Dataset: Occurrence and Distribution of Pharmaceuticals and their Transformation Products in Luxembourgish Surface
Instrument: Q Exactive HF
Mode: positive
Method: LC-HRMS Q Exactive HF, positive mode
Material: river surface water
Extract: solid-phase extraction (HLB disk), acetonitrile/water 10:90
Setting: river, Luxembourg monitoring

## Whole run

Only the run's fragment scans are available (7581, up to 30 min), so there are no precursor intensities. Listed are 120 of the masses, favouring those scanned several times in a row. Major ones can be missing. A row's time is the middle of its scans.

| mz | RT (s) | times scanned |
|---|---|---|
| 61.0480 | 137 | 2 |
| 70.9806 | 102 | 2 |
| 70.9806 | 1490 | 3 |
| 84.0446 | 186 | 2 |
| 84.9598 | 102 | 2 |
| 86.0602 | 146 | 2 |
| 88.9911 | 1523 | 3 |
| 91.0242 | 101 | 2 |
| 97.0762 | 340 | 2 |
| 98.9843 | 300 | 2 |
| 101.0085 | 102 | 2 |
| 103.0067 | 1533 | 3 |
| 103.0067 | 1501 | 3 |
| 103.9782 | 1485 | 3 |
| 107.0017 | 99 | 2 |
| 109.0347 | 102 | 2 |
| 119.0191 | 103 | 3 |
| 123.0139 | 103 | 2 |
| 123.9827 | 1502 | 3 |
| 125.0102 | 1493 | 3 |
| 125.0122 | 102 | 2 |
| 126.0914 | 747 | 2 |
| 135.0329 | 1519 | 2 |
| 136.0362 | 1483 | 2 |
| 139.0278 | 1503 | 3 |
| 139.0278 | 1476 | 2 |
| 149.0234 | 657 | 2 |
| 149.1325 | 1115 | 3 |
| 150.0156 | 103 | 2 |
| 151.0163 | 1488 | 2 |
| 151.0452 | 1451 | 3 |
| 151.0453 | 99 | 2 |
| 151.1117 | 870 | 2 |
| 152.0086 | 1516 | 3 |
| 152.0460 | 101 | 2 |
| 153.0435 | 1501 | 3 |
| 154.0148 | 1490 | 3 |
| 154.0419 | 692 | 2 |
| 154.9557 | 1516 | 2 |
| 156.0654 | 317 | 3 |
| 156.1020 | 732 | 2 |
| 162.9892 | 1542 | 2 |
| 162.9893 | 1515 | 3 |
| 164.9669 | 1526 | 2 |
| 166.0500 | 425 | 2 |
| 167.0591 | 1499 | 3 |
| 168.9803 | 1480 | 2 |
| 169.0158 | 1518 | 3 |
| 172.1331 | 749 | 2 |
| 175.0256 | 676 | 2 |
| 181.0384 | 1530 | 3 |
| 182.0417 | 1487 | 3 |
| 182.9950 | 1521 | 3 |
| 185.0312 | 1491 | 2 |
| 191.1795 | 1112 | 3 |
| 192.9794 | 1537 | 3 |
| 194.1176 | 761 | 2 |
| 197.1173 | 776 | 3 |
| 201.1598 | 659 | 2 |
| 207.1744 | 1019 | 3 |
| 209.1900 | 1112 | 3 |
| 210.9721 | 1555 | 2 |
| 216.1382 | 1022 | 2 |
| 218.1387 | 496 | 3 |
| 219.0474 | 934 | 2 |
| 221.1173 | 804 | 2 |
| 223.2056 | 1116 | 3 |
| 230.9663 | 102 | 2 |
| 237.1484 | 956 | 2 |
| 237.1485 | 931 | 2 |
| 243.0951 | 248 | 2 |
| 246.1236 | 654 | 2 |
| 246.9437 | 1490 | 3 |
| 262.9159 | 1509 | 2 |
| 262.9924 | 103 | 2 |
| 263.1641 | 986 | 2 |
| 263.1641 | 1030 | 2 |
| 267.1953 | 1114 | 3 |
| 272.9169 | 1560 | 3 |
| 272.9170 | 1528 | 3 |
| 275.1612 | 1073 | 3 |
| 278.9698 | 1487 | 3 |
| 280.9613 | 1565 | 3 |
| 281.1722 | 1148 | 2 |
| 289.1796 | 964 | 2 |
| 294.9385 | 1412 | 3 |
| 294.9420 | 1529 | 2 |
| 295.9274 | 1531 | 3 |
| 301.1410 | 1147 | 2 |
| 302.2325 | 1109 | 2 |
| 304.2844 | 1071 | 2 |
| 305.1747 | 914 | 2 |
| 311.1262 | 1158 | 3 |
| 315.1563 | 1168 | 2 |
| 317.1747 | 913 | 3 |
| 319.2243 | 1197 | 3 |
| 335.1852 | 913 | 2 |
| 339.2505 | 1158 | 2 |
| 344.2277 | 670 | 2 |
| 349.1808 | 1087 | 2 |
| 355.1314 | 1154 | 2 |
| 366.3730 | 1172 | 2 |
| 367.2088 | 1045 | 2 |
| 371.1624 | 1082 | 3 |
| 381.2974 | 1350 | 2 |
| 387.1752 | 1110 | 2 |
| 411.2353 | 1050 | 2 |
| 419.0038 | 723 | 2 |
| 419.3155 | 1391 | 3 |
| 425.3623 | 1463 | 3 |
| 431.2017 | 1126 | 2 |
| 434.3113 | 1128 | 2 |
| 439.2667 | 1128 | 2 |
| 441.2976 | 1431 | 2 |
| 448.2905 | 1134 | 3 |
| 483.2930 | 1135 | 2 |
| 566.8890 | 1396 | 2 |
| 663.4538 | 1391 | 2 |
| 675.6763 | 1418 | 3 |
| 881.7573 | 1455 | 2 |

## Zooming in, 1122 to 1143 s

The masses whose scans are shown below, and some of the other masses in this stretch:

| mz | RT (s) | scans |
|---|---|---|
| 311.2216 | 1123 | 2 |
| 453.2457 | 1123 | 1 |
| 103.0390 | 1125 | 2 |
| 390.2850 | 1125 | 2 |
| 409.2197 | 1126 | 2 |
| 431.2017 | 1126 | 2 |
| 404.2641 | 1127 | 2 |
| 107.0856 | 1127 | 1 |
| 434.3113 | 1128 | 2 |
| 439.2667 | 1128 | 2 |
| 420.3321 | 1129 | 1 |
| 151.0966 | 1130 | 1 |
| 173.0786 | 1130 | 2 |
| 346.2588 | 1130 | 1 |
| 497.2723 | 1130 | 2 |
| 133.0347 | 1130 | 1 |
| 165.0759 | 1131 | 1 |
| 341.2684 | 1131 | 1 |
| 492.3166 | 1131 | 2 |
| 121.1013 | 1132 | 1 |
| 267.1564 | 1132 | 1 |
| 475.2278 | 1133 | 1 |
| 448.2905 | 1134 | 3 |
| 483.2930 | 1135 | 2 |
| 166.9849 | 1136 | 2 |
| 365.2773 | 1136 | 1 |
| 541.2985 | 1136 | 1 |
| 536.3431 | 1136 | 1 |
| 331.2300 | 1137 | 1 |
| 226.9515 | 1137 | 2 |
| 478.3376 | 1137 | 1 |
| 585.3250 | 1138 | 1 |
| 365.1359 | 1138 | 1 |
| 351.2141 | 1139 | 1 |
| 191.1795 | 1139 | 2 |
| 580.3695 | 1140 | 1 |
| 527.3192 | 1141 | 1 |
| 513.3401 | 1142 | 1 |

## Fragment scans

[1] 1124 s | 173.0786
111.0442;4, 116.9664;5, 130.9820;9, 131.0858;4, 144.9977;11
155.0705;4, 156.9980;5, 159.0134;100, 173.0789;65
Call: Ion formula probably C6H14NaO4+. Another ion of the same compound would help confirm this. Some main peaks are unassigned, so the spectrum may be mixed.

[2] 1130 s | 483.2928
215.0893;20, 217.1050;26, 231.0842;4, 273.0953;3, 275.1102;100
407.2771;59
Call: Likely formula C24H44O8 ([M+Na]+, ion C24H44NaO8+).
Annotated peaks: 215.0893: C8H16NaO5+ | 217.1050: C8H18NaO5+ | 275.1102: C10H20NaO7+ | 407.2771: C22H40NaO5+ (loss of C2H4O3)

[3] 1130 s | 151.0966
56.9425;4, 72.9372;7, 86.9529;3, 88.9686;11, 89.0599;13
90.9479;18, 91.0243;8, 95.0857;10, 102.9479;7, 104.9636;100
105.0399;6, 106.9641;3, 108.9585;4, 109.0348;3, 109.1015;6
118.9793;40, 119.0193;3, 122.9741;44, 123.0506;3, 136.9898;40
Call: Likely formula C6H14O4 ([M+H]+, ion C6H15O4+). Some main peaks are unassigned, so the spectrum may be mixed.

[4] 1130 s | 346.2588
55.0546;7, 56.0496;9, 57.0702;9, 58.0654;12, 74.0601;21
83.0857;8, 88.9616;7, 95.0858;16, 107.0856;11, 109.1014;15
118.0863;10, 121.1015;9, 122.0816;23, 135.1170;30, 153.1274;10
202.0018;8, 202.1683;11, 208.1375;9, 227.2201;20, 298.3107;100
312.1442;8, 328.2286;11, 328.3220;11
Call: Ion formula probably C18H36NO5+. This scan alone may not settle the call.

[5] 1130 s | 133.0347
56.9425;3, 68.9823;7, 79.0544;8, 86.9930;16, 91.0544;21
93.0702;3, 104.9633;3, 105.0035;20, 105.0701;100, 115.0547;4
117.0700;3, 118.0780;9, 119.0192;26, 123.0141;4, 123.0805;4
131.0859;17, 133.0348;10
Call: Likely magnesium adduct ion: MgC3H9O4+. This scan alone may not settle the call.

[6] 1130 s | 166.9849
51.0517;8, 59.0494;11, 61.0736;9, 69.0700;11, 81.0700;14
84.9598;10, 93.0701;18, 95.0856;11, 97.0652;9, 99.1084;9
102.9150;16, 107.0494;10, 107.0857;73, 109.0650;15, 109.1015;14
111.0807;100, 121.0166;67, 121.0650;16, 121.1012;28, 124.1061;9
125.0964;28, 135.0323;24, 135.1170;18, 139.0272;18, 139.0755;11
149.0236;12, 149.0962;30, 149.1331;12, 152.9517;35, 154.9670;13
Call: Reads as inorganic or metal-containing ion. This scan alone may not settle the call.

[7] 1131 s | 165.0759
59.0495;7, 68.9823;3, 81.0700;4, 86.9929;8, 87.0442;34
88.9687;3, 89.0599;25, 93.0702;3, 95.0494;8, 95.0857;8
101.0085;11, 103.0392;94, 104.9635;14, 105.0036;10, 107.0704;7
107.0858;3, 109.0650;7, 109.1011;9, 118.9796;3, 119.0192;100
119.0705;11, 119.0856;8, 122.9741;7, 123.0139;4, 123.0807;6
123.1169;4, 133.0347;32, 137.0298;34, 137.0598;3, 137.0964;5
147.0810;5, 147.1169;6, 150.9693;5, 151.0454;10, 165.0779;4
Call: Likely formula C6H12O5 ([M+H]+, ion C6H13O5+).

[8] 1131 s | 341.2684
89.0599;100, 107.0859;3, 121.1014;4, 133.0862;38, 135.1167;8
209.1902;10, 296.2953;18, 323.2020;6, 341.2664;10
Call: Likely formula C20H36O4 ([M+H]+, ion C20H37O4+).
Annotated peaks: 135.1167: C10H15+ | 209.1902: C14H25O+ | 341.2664: precursor

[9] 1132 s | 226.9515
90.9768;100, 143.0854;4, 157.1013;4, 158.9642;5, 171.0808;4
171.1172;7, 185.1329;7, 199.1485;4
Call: Reads as salt cluster ion. This scan alone may not settle the call.

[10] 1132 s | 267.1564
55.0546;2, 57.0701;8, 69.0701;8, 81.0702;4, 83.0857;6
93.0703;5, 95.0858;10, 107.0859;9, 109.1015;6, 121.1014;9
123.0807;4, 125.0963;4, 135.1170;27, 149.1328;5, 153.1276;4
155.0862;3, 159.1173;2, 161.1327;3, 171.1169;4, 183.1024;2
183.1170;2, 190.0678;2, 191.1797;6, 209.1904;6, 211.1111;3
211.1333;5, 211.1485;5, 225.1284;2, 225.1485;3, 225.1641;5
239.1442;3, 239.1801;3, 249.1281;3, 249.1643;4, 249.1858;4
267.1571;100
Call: Ion formula probably C13H24NaO4+. Another ion of the same compound would help confirm this.
Annotated peaks: 55.0546: C4H7+ | 57.0701: C4H9+ | 69.0701: C5H9+ | 81.0702: C6H9+ | 83.0857: C6H11+ | 93.0703: C7H9+ | 95.0858: C7H11+ | 107.0859: C8H11+ | 109.1015: C8H13+ | 121.1014: C9H13+ | 123.0807: C8H11O+ | 125.0963: C8H13O+ | 135.1170: C10H15+ | 149.1328: C11H17+ | 153.1276: C10H17O+ | 159.1173: C12H15+ | 161.1327: C12H17+ | 171.1169: C13H15+ | 183.1024: C10H15O3+ | 211.1333: C12H19O3+ | 225.1485: C13H21O3+ | 267.1571: precursor

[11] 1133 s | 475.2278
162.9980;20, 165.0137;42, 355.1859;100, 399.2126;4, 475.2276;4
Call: Ranked ion formulas (unconfirmed): C23H40O6PS+, score 0.09. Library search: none.

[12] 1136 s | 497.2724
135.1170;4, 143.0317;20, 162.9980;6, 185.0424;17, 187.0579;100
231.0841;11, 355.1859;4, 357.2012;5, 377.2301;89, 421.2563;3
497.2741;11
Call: No confident formula. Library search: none.

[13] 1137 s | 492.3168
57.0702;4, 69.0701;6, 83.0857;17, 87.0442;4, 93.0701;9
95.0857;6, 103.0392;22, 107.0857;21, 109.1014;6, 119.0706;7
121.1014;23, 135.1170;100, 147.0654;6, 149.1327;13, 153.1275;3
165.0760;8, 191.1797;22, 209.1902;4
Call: Ranked ion formulas (unconfirmed): C24H46NO9+, score 0.75. The first would be C24H42O9 as [M+NH4]+. If C24H46NO9+: fragment formulas: 191.1797 C14H23+, 165.0760 C6H13O5+, 149.1327 C11H17+, 147.0654 C6H11O4+, 135.1170 C10H15+, 121.1014 C9H13+, 119.0706 C5H11O3+, 109.1014 C8H13+, 107.0857 C8H11+, 103.0392 C4H7O3+, 95.0857 C7H11+, 93.0701 C7H9+, 83.0857 C6H11+, 69.0701 C5H9+, 57.0702 C4H9+. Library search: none.

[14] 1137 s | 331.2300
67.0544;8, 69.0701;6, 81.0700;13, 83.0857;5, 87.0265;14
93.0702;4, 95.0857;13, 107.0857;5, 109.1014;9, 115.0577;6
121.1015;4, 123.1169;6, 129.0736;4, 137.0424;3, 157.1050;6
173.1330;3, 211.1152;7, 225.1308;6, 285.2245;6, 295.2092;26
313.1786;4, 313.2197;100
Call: Likely formula C18H34O3S ([M+H]+, ion C18H35O3S+).
Annotated peaks: 67.0544: C5H7+ | 69.0701: C5H9+ | 81.0700: C6H9+ | 83.0857: C6H11+ | 87.0265: C4H7S+ | 95.0857: C7H11+ | 107.0857: C8H11+ | 109.1014: C8H13+ | 115.0577: C6H11S+ | 123.1169: C9H15+ | 129.0736: C7H13S+ | 157.1050: C9H17S+ | 285.2245: C17H33OS+ (loss of CH2O2) | 295.2092: C18H31OS+ (loss of 2 H2O) | 313.2197: C18H33O2S+ (loss of H2O)
Ranked candidates for C18H34O3S [M+H]+: 7% O=C(O)CCCCCCCC1CCC(CCCCCCO)S1 (in silico) | 4% 8-[3-[(2R)-2-hydroxyoctyl]thiiran-2-yl]octanoic acid, CCCCCCC(O)CC1SC1CCCCCCCC(=O)O | 89% none of these

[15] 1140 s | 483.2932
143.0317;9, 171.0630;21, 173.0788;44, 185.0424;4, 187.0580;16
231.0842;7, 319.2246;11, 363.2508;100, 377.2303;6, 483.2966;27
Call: Likely formula C24H44O8 ([M+Na]+, ion C24H44NaO8+).
Annotated peaks: 143.0317: C4H8NaO4+ | 171.0630: C6H12NaO4+ | 173.0788: C6H14NaO4+ | 185.0424: C6H10NaO5+ | 187.0580: C6H12NaO5+ | 231.0842: C8H16NaO6+ | 319.2246: C18H32NaO3+ | 363.2508: C20H36NaO4+ | 377.2303: C20H34NaO5+ | 483.2966: precursor

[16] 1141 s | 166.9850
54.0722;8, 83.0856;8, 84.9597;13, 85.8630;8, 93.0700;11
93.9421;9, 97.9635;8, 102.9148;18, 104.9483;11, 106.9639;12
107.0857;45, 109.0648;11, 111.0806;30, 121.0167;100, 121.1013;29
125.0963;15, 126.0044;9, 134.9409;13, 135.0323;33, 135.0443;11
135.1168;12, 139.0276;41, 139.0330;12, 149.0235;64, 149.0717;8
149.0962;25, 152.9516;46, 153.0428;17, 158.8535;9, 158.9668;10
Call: Reads as inorganic or metal-containing ion. This scan alone may not settle the call.

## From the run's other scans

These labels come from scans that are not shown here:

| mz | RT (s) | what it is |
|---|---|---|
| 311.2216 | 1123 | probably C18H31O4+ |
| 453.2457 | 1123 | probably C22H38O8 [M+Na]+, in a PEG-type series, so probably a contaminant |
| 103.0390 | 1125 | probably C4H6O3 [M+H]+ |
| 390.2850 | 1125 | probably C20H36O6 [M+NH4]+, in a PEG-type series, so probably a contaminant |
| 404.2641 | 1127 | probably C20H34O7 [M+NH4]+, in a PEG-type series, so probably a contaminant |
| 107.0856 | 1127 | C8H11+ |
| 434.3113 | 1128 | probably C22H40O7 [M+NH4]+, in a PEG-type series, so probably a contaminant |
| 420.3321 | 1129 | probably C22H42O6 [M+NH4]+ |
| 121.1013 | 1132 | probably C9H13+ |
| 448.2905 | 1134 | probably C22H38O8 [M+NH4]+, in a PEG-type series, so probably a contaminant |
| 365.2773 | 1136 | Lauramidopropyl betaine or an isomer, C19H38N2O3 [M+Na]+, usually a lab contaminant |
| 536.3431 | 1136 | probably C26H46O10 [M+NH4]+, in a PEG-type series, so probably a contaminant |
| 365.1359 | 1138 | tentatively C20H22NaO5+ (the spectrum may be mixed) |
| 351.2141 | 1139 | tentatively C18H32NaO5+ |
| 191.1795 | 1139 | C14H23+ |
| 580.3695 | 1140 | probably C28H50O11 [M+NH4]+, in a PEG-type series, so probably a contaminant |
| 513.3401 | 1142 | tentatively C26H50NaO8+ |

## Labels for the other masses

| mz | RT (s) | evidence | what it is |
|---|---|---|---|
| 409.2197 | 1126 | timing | probably [M+Na]+ of the molecule that gives 404.2641 (C20H34O7), in a PEG-type series, so probably a contaminant |
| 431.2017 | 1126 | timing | probably [M+2Na-H]+ of the molecule that gives 404.2641 (C20H34O7), in a PEG-type series, so probably a contaminant |
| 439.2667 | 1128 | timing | probably [M+Na]+ of the molecule that gives 434.3113 (C22H40O7), in a PEG-type series, so probably a contaminant |
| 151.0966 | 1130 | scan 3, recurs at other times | probably C6H14O4 [M+H]+ (the spectrum may be mixed) (perhaps background, or a peak's tail) |
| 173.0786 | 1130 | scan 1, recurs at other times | tentatively C6H14NaO4+ (the spectrum may be mixed) (perhaps background, or a peak's tail) |
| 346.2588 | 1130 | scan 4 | tentatively C18H36NO5+, in a PEG-type series, so probably a contaminant |
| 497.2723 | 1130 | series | probably a PEG-type polymer or detergent, one of a series with steps of C2H4O |
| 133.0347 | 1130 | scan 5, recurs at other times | probably a magnesium adduct ion (perhaps background, or a peak's tail) |
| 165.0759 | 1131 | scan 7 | probably C6H12O5 [M+H]+ |
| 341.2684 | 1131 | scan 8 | probably C20H36O4 [M+H]+ |
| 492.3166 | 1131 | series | probably a PEG-type polymer or detergent, one of a series with steps of C2H4O |
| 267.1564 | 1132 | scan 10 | tentatively C13H24NaO4+ |
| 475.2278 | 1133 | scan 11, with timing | probably [M+2Na-H]+ of the molecule that gives 448.2905 (C22H38O8), in a PEG-type series, so probably a contaminant |
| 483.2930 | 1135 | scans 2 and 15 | probably C24H44O8 [M+Na]+ |
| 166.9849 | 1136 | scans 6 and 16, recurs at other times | probably an inorganic or metal-containing ion (perhaps background, or a peak's tail) |
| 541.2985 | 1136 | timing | probably [M+Na]+ of the molecule that gives 536.3431 (C26H46O10), in a PEG-type series, so probably a contaminant |
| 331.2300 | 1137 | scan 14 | probably C18H34O3S [M+H]+ |
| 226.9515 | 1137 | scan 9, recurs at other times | probably a salt cluster ion (perhaps background, or a peak's tail) |
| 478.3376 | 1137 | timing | probably [M+NH4]+ of the molecule that gives 483.2930 (C24H44O8) |
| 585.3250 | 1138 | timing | probably [M+Na]+ of the molecule that gives 580.3695 (C28H50O11), in a PEG-type series, so probably a contaminant |
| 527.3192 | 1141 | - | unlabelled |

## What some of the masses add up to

- At 1127 s, 3 masses probably come from one molecule, C20H34O7, in a PEG-type series, so probably a contaminant: 404.2641 [M+NH4]+, 409.2197 [M+Na]+ and 431.2017 [M+2Na-H]+.
- At 1128 s, 2 masses probably come from one molecule, C22H40O7, in a PEG-type series, so probably a contaminant: 434.3113 [M+NH4]+ and 439.2667 [M+Na]+.
- At 1134 s, 2 masses probably come from one molecule, C22H38O8, in a PEG-type series, so probably a contaminant: 448.2905 [M+NH4]+ and 475.2278 [M+2Na-H]+.
- At 1135 s, 2 masses probably come from one molecule, C24H44O8: 483.2930 [M+Na]+ and 478.3376 [M+NH4]+.
- At 1136 s, 2 masses probably come from one molecule, C26H46O10, in a PEG-type series, so probably a contaminant: 536.3431 [M+NH4]+ and 541.2985 [M+Na]+.
- At 1140 s, 2 masses probably come from one molecule, C28H50O11, in a PEG-type series, so probably a contaminant: 580.3695 [M+NH4]+ and 585.3250 [M+Na]+.